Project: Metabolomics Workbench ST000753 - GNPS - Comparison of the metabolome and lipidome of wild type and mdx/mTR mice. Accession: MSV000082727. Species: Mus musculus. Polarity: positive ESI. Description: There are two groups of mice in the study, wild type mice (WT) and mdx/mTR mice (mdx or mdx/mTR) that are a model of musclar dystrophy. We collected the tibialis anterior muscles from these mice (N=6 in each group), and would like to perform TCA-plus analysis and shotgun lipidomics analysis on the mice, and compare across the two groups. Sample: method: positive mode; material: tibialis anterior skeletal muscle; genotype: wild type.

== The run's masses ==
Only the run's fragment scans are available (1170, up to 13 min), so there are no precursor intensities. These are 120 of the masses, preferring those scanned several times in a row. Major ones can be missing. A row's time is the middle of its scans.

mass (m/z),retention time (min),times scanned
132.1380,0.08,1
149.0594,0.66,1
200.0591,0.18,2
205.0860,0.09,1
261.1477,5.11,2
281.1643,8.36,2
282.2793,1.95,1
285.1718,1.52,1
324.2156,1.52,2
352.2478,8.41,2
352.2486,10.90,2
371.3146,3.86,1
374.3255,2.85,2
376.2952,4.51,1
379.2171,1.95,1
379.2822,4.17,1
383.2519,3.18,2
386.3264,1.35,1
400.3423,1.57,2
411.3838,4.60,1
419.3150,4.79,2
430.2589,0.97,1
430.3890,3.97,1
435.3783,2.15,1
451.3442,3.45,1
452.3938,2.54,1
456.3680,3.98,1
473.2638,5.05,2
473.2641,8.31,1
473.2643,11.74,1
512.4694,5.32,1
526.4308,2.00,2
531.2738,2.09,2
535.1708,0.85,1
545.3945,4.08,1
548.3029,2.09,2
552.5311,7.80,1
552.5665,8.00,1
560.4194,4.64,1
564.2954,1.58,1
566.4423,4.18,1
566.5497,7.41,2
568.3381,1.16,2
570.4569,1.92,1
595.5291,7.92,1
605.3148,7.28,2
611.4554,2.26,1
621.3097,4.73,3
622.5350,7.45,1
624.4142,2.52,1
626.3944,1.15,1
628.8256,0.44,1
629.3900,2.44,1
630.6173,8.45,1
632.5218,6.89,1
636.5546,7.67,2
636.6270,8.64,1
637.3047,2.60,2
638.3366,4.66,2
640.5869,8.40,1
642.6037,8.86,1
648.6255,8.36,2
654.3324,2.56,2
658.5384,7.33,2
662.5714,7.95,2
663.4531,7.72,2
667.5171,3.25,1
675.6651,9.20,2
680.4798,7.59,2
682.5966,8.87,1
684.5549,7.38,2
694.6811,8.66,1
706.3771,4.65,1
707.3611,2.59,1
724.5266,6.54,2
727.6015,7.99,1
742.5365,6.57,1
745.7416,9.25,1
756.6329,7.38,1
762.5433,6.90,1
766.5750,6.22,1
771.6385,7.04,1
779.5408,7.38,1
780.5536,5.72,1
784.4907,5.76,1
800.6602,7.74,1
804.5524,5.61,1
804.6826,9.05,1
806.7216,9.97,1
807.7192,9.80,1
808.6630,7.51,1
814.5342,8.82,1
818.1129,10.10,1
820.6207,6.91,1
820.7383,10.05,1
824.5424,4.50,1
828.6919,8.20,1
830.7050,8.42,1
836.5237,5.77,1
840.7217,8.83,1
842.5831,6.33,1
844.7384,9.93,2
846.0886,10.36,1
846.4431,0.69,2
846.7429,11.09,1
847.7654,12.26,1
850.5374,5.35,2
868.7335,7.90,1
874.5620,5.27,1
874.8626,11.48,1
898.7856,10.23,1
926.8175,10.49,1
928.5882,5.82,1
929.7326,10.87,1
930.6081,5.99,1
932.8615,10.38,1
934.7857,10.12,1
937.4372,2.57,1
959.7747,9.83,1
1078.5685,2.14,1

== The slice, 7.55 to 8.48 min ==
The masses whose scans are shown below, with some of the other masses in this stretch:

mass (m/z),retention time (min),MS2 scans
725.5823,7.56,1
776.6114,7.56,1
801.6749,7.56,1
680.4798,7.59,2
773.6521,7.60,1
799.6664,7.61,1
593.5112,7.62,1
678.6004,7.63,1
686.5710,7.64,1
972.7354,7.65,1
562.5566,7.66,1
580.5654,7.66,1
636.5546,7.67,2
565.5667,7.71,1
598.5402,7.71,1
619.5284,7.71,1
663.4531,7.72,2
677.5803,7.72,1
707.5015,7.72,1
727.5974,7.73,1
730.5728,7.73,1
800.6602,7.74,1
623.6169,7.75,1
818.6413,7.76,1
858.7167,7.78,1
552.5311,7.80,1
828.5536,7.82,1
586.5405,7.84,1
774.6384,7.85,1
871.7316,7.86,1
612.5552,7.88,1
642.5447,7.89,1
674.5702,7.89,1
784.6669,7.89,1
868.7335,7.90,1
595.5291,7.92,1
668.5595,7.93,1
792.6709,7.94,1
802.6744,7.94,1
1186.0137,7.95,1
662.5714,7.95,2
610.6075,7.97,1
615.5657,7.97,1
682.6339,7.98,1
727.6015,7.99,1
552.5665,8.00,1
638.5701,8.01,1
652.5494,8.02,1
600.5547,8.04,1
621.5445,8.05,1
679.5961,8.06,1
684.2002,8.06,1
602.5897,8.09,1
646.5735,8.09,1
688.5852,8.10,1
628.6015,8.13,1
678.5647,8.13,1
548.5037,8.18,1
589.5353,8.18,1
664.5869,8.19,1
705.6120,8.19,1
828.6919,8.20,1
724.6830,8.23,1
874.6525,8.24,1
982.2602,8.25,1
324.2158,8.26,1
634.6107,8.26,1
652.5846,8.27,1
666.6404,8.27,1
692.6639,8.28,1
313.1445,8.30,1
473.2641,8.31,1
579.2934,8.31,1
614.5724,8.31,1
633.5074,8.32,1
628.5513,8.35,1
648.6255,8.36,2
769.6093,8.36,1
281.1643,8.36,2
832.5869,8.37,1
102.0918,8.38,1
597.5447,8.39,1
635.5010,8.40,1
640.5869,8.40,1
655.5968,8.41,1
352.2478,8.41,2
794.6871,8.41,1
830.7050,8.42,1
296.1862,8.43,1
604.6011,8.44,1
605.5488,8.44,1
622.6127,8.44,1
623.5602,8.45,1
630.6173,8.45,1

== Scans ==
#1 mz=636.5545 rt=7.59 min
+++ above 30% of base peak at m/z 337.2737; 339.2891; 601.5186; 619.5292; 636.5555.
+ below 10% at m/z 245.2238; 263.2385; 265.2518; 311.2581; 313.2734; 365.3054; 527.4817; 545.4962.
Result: Fragments are those of a diacylglycerol. Mass fits DG 18:1_18:2, C39H70O5, as [M+NH4]+.
Annotated peaks:
  337.2737 = C21H37O3+
  339.2891 = C21H39O3+
  601.5186 = C39H69O4+ (H2O + NH3 lost)
  619.5292 = C39H71O5+ (NH3 lost)
  636.5555 = C39H74NO5+ (precursor)

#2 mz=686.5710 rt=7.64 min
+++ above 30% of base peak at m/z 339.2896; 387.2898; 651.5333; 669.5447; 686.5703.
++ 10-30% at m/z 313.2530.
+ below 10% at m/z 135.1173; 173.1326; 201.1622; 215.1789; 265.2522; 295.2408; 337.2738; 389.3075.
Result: Lipid: DG 18:1_22:5 (C43H72O5, [M+NH4]+). Chain lengths come from the fragments; sn-positions and double-bond positions are open.
Annotated peaks:
  215.1789 = C16H23+
  295.2408 = C22H31+
  313.2530 = C22H33O+
  339.2896 = C21H39O3+
  387.2898 = C25H39O3+
  651.5333 = C43H71O4+ (H2O + NH3 lost)
  669.5447 = C43H73O5+ (NH3 lost)
  686.5703 = C43H76NO5+ (precursor)

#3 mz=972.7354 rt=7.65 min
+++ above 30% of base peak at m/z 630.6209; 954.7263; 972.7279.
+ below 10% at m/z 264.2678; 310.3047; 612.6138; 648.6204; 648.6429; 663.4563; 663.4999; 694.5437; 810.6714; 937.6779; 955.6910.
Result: Level 3: C54H101NO13 | [M+H]+ | Hex2Cer 18:1;O2/24:1 or isomer.
Annotated peaks:
  264.2678 = C18H34N+
  630.6209 = C42H80NO2+
  954.7263 = C54H100NO12+ (H2O lost)
  972.7279 = C54H102NO13+ (precursor)

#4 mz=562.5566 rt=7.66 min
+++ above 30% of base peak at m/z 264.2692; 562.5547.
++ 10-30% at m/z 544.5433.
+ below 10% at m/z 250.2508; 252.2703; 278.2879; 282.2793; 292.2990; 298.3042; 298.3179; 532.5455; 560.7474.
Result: Composition C37H72NO2+; not identified further. Estimated probability 1.00.
Annotated peaks:
  264.2692 = C18H34N+
  282.2793 = C18H36NO+
  292.2990 = C20H38N+
  532.5455 = C36H70NO+ (CH2O lost)
  544.5433 = C37H70NO+ (H2O lost)
  562.5547 = C37H72NO2+ (precursor)

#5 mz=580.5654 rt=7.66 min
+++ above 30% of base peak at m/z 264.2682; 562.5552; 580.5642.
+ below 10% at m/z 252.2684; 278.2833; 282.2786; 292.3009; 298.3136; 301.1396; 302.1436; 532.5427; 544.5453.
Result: Cer 18:1;O2/19:0, C37H73NO3, [M+H]+; ceramide by its class-specific fragments. Double-bond positions are not determined.
Annotated peaks:
  252.2684 = C17H34N+
  264.2682 = C18H34N+
  282.2786 = C18H36NO+
  544.5453 = C37H70NO+ (2 H2O lost)
  562.5552 = C37H72NO2+ (H2O lost)
  580.5642 = C37H74NO3+ (precursor)

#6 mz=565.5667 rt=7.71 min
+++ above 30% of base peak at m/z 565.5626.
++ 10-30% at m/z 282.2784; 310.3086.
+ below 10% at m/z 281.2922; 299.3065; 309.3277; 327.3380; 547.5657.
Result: Likely N-[2-(hexadecanoylamino)ethyl]octadecanamide, CCCCCCCCCCCCCCCCCC(=O)NCCNC(=O)CCCCCCCCCCCCCCC or a close isomer (C36H72N2O2, [M+H]+). Estimated probability 0.73.
Annotated peaks:
  282.2784 = C18H36NO+
  299.3065 = C18H39N2O+
  309.3277 = C20H41N2+
  310.3086 = C20H40NO+
  327.3380 = C20H43N2O+
  565.5626 = C36H73N2O2+ (precursor)

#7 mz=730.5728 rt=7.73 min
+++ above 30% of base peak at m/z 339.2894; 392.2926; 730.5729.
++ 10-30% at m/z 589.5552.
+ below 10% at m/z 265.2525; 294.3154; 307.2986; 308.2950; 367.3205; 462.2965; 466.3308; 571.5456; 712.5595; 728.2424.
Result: A weak lead: PE O-36:2, C41H80NO7P, [M+H]+. Estimated probability 0.55.
Annotated peaks:
  307.2986 = C21H39O+
  339.2894 = C21H39O3+
  462.2965 = C23H45NO6P+
  589.5552 = C39H73O3+ (C2H8NO4P lost)
  712.5595 = C41H79NO6P+ (H2O lost)
  730.5729 = C41H81NO7P+ (precursor)

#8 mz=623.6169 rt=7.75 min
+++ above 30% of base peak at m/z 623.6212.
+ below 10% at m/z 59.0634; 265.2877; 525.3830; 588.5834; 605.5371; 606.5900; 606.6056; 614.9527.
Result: Likely inorganic or metal-containing ion. Estimated probability 0.65.

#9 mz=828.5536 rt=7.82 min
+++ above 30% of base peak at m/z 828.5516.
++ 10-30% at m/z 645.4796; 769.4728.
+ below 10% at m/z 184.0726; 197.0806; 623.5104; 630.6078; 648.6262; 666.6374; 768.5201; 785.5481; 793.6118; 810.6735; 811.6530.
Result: Ion formula probably C46H80NNaO8P+. This scan alone may not settle the call. Estimated probability 0.64.
Annotated peaks:
  197.0806 = C10H13O4+
  623.5104 = C36H73NaO4P+
  769.4728 = C43H71NaO8P+ (C3H9N lost)
  785.5481 = C45H79NaO7P+ (HNCO lost)
  828.5516 = C46H80NNaO8P+ (precursor)

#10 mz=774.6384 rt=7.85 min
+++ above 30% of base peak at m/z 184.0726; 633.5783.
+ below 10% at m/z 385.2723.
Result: Probably PC O-36:1, C44H88NO7P, as [M+H]+. Estimated probability 0.80.
Annotated peaks:
  184.0726 = C5H15NO4P+
  633.5783 = C41H77O4+

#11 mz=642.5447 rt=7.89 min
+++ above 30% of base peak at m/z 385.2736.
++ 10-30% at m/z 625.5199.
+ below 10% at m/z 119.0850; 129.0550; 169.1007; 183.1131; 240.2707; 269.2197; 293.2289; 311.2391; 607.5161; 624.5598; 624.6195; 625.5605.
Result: C41H72NO4+; most likely C41H68O4 as [M+NH4]+. No structure assigned. Estimated probability 0.98.
Annotated peaks:
  385.2736 = C25H37O3+
  625.5199 = C41H69O4+ (NH3 lost)

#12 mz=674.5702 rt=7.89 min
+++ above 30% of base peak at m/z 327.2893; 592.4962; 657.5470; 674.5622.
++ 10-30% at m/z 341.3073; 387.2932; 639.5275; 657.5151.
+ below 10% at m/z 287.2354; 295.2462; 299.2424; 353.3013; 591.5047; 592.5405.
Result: Ion formula probably C42H76NO5+. Estimated probability 0.83.
Annotated peaks:
  287.2354 = C20H31O+
  327.2893 = C20H39O3+
  341.3073 = C24H39N+•
  592.4962 = C36H66NO5+ (C6H10 lost)
  657.5470 = C42H73O5+ (NH3 lost)

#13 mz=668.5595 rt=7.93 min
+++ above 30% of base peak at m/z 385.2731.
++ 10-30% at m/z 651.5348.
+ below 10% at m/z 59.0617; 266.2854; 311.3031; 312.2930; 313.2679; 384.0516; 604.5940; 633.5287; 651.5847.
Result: C43H74NO4+; most likely C43H70O4 as [M+NH4]+. No structure assigned. This scan alone may not settle the call. Estimated probability 0.78.
Annotated peaks:
  266.2854 = C18H36N+
  385.2731 = C25H37O3+
  651.5348 = C43H71O4+ (NH3 lost)

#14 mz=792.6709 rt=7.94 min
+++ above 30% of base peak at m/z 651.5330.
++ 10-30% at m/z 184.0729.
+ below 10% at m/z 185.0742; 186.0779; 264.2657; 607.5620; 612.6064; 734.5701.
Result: Ion formula probably C48H90NO7+.

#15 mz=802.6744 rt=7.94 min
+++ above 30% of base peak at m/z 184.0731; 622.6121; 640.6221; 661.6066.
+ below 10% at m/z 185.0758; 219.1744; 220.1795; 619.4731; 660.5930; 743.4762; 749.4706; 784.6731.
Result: Mass differences fit C6H10O5 to 640.6221, C6H12O6 to 622.6121.

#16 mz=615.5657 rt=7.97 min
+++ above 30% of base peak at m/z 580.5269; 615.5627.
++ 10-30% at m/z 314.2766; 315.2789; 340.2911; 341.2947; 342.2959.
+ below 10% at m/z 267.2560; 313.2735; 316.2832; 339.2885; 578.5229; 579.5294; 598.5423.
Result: Mass differences fit H2O + NH3 to 580.5269. Candidate ion formulas, none certain: C36H75N2O5+, score 0.85. Assuming C36H75N2O5+: assigned product ions: 598.5423 C36H72NO5+, 580.5269 C36H70NO4+, 315.2789 C21H35N2+, 313.2735 C19H37O3+.

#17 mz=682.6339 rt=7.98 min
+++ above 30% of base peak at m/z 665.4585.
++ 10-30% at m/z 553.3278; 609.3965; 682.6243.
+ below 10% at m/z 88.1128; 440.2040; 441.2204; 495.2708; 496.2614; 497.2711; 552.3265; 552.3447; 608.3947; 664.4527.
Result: Ion formula probably C42H84NO5+. Some main peaks are unassigned, so the spectrum may be mixed.

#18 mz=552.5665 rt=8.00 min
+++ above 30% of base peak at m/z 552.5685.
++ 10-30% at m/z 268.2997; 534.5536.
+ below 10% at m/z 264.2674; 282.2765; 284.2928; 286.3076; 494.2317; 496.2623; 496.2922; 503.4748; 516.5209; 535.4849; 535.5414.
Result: Mass differences fit NH3 to 535.5414, H2O to 534.5536.

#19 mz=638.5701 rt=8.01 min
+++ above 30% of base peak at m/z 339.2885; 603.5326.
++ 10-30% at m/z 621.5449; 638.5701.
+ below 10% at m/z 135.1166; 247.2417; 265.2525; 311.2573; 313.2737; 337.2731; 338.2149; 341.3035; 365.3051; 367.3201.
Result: Fragments are those of a diacylglycerol. Mass fits DG 18:1_18:1, C39H72O5, as [M+NH4]+.
Annotated peaks:
  265.2525 = C18H33O+
  313.2737 = C19H37O3+
  339.2885 = C21H39O3+
  365.3051 = C23H41O3+
  603.5326 = C39H71O4+ (H2O + NH3 lost)
  621.5449 = C39H73O5+ (NH3 lost)
  638.5701 = C39H76NO5+ (precursor)

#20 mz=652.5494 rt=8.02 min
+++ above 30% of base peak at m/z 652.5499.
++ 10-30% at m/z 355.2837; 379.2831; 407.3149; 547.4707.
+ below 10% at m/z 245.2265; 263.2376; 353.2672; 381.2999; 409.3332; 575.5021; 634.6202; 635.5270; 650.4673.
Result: Ion formula probably C39H74NO6+.
Annotated peaks:
  263.2376 = C18H31O+
  353.2672 = C21H37O4+
  355.2837 = C21H39O4+
  379.2831 = C23H39O4+
  381.2999 = C23H41O4+
  407.3149 = C25H43O4+
  547.4707 = C35H63O4+ (C4H11NO2 lost)
  575.5021 = C37H67O4+ (C2H7NO2 lost)
  635.5270 = C39H71O6+ (NH3 lost)
  652.5499 = C39H74NO6+ (precursor)

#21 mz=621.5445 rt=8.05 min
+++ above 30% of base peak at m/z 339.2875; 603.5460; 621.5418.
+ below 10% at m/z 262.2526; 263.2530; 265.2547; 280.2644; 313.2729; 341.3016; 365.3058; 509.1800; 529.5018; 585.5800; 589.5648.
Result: Comes out with scan 19, and together they fit one molecule, C39H72O5, as [M+NH4]+ there and [M+H]+ here. So this ion is probably C39H73O5+.

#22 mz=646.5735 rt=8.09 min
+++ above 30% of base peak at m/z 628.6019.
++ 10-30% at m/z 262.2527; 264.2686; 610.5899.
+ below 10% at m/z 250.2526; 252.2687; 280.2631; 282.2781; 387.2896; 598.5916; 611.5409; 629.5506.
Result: Composition C41H76NO4+; not identified further. Some main peaks are unassigned, so the spectrum may be mixed.

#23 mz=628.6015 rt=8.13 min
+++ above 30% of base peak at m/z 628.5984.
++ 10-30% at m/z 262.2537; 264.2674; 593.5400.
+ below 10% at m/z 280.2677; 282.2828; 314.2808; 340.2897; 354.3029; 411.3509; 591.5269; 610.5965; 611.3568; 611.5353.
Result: Composition C42H78NO2+; not identified further. This scan alone may not settle the call.

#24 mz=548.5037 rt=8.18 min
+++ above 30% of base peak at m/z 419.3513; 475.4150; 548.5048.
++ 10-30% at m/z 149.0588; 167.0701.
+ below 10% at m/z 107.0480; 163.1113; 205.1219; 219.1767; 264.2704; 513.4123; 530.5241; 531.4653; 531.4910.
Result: Likely Irganox 1076, CCCCCCCCCCCCCCCCCCOC(=O)CCc1cc(C(C)(C)C)c(O)c(C(C)(C)C)c1 or a close isomer (C35H62O3, [M+NH4]+). Estimated probability 0.76. Class: Fatty Acyls.
Annotated peaks:
  149.0588 = C9H9O2+
  167.0701 = C9H11O3+
  419.3513 = C27H47O3+ (C8H19N lost)
  475.4150 = C31H55O3+ (C4H11N lost)
  548.5048 = C35H66NO3+ (precursor)

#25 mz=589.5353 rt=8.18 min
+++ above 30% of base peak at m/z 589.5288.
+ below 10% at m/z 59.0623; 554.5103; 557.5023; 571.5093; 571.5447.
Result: Likely inorganic or metal-containing ion. Estimated probability 0.65.

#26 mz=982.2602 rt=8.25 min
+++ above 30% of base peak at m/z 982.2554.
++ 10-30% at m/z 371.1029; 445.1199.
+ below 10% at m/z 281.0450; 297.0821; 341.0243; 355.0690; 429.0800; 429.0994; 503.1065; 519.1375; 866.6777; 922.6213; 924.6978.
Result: Likely siloxane background ion. Estimated probability 0.95.

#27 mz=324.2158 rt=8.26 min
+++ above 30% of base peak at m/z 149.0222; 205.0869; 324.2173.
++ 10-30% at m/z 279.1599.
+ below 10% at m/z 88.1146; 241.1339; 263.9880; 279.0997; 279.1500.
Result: Candidate ion formulas, none certain: C18H30NO4+, score 0.46.

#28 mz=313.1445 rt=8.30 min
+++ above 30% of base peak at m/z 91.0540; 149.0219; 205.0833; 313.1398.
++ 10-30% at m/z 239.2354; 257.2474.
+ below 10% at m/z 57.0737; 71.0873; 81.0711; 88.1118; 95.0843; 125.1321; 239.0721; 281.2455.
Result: Composition C19H21O4+; not identified further. This scan alone may not settle the call.

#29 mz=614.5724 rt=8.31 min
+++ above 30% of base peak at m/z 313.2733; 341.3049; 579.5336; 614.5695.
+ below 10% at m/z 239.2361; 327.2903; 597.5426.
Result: diacylglycerol; DG 16:0_18:0; C37H72O5; [M+NH4]+. The spectrum gives chain length, not branching or attachment site.
Annotated peaks:
  313.2733 = C19H37O3+
  341.3049 = C21H41O3+
  579.5336 = C37H71O4+ (H2O + NH3 lost)
  597.5426 = C37H73O5+ (NH3 lost)
  614.5695 = C37H76NO5+ (precursor)

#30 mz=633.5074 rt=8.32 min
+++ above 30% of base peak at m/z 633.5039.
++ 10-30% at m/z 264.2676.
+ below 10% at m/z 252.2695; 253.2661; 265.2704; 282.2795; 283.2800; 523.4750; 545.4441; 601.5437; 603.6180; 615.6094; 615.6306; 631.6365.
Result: Composition C37H70NaO6+; not identified further. This ion alone may not settle the call.

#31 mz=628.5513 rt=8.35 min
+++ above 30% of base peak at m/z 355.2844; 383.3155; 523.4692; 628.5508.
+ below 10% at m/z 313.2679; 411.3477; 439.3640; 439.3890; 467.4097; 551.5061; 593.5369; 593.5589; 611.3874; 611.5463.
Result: Lipid: TG 34:0 (C37H70O6, [M+NH4]+).
Annotated peaks:
  355.2844 = C21H39O4+
  383.3155 = C23H43O4+
  411.3477 = C25H47O4+
  467.4097 = C29H55O4+ (C8H19NO2 lost)
  523.4692 = C33H63O4+ (C4H11NO2 lost)
  628.5508 = C37H74NO6+ (precursor)

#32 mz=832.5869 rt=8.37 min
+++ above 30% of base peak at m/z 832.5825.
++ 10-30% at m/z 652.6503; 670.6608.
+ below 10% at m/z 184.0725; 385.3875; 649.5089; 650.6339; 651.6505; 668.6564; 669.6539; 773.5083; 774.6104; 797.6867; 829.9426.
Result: Ion formula probably C48H83NO8P+.

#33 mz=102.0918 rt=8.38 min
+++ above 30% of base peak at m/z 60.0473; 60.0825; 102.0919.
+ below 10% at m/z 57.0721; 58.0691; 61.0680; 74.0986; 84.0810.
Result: Ion formula probably C5H12NO+.

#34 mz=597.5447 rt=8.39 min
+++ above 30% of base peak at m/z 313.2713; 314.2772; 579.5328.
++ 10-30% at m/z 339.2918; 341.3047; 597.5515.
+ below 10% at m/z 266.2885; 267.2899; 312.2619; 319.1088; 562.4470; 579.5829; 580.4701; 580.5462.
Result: Elutes with scan 29, and together they fit one molecule, C37H72O5, as [M+NH4]+ there and [M+H]+ here. So this ion is probably C37H73O5+.
Annotated peaks:
  313.2713 = C19H37O3+
  341.3047 = C21H41O3+
  579.5328 = C37H71O4+ (H2O lost)
  597.5515 = C37H73O5+ (precursor)

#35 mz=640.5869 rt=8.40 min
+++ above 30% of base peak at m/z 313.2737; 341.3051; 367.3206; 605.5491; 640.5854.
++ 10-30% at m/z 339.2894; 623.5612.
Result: Lipid: DG 36:1 (C39H74O5, [M+NH4]+).
Annotated peaks:
  313.2737 = C19H37O3+
  339.2894 = C21H39O3+
  341.3051 = C21H41O3+
  367.3206 = C23H43O3+
  605.5491 = C39H73O4+ (H2O + NH3 lost)
  623.5612 = C39H75O5+ (NH3 lost)
  640.5854 = C39H78NO5+ (precursor)

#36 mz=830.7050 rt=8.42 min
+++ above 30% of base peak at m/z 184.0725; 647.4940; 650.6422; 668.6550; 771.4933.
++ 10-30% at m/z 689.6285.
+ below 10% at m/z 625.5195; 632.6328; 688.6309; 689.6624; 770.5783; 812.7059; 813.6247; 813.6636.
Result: Mass differences fit C6H10O5 to 668.6550, C6H12O6 to 650.6422.

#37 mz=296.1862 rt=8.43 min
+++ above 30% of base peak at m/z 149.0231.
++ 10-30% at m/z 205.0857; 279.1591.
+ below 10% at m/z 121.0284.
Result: Likely Dibutyl phthalate, CCCCOC(=O)c1ccccc1C(=O)OCCCC or a close isomer (C16H22O4, [M+NH4]+). Estimated probability 0.90.
Candidates for C16H22O4 [M+NH4]+, with the chance of each:
  45% Dibutyl phthalate, CCCCOC(=O)c1ccccc1C(=O)OCCCC
  3% Diisobutyl phthalate, CC(C)COC(=O)c1ccccc1C(=O)OCC(C)C
  52% not listed
Annotated peaks:
  149.0231 = C8H5O3+
  279.1591 = C16H23O4+ (NH3 lost)

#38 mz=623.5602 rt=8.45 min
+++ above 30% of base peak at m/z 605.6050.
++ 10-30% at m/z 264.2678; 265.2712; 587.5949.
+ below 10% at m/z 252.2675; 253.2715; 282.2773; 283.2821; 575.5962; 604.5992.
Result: Elutes with scan 35, and the two masses fit one molecule, C39H74O5, as [M+NH4]+ there and [M+H]+ here. So this ion is probably C39H75O5+.

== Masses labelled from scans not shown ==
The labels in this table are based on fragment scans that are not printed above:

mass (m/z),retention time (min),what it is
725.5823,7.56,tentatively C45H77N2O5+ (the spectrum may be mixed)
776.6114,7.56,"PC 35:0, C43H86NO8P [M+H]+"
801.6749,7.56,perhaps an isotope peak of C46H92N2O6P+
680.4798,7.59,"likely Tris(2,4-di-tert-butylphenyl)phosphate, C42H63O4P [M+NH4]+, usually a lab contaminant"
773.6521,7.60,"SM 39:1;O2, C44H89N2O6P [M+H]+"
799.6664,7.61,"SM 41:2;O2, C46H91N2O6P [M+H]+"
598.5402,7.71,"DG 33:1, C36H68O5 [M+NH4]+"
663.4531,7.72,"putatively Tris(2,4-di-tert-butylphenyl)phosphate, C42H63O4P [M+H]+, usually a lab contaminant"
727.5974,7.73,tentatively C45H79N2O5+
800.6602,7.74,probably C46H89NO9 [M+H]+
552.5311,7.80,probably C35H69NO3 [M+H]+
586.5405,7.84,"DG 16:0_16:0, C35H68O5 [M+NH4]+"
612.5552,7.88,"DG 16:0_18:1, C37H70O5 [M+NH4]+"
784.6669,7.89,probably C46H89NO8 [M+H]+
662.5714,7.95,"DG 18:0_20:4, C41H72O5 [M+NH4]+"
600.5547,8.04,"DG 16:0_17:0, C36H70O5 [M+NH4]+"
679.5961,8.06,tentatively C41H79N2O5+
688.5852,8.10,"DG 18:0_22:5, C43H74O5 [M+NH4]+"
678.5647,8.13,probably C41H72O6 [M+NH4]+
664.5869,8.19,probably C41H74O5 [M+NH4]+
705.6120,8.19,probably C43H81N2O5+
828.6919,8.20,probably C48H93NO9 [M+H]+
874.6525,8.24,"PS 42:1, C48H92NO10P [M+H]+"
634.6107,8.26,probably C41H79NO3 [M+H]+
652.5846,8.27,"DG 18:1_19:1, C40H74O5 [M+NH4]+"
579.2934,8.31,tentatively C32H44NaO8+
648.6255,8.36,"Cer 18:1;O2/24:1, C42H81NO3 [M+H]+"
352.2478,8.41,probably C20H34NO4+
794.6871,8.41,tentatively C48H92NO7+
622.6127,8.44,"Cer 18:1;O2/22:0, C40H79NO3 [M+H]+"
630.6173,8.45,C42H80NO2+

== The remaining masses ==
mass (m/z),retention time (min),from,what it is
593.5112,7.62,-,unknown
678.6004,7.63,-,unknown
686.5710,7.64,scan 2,"DG 18:1_22:5, C43H72O5 [M+NH4]+"
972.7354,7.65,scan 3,"tentatively Hex2Cer 18:1;O2/24:1 or an isomer, C54H101NO13 [M+H]+"
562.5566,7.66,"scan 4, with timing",probably [M+H-H2O]+ of the molecule that gives 580.5654 (Cer 18:1;O2/19:0)
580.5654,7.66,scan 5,"Cer 18:1;O2/19:0, C37H73NO3 [M+H]+"
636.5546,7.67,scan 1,"DG 18:1_18:2, C39H70O5 [M+NH4]+"
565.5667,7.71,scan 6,"likely N-[2-(hexadecanoylamino)ethyl]octadecanamide or an isomer, C36H72N2O2 [M+H]+, usually a lab contaminant"
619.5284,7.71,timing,probably [M+H]+ of the molecule that gives 636.5546 (DG 18:1_18:2)
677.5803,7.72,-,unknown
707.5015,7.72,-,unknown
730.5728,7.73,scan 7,"tentatively PE O-36:2, C41H80NO7P [M+H]+"
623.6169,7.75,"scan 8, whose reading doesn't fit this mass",unknown
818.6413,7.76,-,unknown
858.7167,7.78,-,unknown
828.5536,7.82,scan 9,tentatively C46H80NNaO8P+
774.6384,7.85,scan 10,"likely PC O-36:1, C44H88NO7P [M+H]+"
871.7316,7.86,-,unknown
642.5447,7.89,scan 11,probably C41H68O4 [M+NH4]+
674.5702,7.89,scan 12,tentatively C42H76NO5+
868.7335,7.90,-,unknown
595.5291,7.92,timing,probably [M+H]+ of the molecule that gives 612.5552 (DG 16:0_18:1)
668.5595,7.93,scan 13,probably C43H70O4 [M+NH4]+
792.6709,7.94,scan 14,tentatively C48H90NO7+
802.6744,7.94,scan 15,unknown
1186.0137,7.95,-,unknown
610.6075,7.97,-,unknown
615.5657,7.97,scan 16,unknown
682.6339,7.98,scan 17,tentatively C42H84NO5+ (the spectrum may be mixed)
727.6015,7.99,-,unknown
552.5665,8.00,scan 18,unknown
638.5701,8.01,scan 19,"DG 18:1_18:1, C39H72O5 [M+NH4]+"
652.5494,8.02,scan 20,tentatively C39H74NO6+
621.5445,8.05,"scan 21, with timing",probably [M+H]+ of the molecule that gives 638.5701 (DG 18:1_18:1)
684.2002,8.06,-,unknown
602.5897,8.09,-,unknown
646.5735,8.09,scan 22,probably C41H76NO4+ (the spectrum may be mixed)
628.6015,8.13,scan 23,probably C42H78NO2+
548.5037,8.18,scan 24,"likely Irganox 1076 or an isomer, C35H62O3 [M+NH4]+, usually a lab contaminant"
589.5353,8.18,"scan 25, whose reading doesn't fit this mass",unknown
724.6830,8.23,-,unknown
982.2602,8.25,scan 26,probably a siloxane background ion
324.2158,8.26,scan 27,unknown
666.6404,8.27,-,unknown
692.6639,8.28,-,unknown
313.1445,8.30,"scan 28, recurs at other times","probably C19H21O4+ (perhaps background, or a peak's tail)"
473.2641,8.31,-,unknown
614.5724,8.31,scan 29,"DG 16:0_18:0, C37H72O5 [M+NH4]+"
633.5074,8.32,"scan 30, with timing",probably [M+Na]+ of the molecule that gives 628.5513 (TG 34:0)
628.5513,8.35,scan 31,"TG 34:0, C37H70O6 [M+NH4]+"
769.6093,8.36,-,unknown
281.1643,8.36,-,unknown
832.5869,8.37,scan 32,tentatively C48H83NO8P+
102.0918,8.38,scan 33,tentatively C5H12NO+
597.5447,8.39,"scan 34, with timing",probably [M+H]+ of the molecule that gives 614.5724 (DG 16:0_18:0)
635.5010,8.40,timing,probably [M+K]+ of the molecule that gives 614.5724 (DG 16:0_18:0)
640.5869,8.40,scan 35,"DG 36:1, C39H74O5 [M+NH4]+"
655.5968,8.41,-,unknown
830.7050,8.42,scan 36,unknown
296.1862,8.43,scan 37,"likely Dibutyl phthalate or an isomer, C16H22O4 [M+NH4]+, usually a lab contaminant"
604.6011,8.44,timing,probably [M+H-H2O]+ of the molecule that gives 622.6127 (Cer 18:1;O2/22:0)
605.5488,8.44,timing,probably [M+H-H2O]+ of the molecule that gives 640.5869 (DG 36:1)
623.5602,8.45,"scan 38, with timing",probably [M+H]+ of the molecule that gives 640.5869 (DG 36:1)

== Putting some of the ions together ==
- At 7.66 min, 2 masses probably come from one molecule, Cer 18:1;O2/19:0 (C37H73NO3): 580.5654 [M+H]+ and 562.5566 [M+H-H2O]+.
- At 7.67 min, 2 masses probably come from one molecule, DG 18:1_18:2 (C39H70O5): 636.5546 [M+NH4]+ and 619.5284 [M+H]+.
- At 7.88 min, 2 masses probably come from one molecule, DG 16:0_18:1 (C37H70O5): 612.5552 [M+NH4]+ and 595.5291 [M+H]+.
- At 8.01 min, 2 masses probably come from one molecule, DG 18:1_18:1 (C39H72O5): 638.5701 [M+NH4]+ and 621.5445 [M+H]+.
- At 8.31 min, 3 masses probably come from one molecule, DG 16:0_18:0 (C37H72O5): 614.5724 [M+NH4]+, 597.5447 [M+H]+ and 635.5010 [M+K]+.
- At 8.35 min, 2 masses probably come from one molecule, TG 34:0 (C37H70O6): 628.5513 [M+NH4]+ and 633.5074 [M+Na]+.
- At 8.40 min, 3 masses probably come from one molecule, DG 36:1 (C39H74O5): 640.5869 [M+NH4]+, 623.5602 [M+H]+ and 605.5488 [M+H-H2O]+.
- At 8.44 min, 2 masses probably come from one molecule, Cer 18:1;O2/22:0 (C40H79NO3): 622.6127 [M+H]+ and 604.6011 [M+H-H2O]+.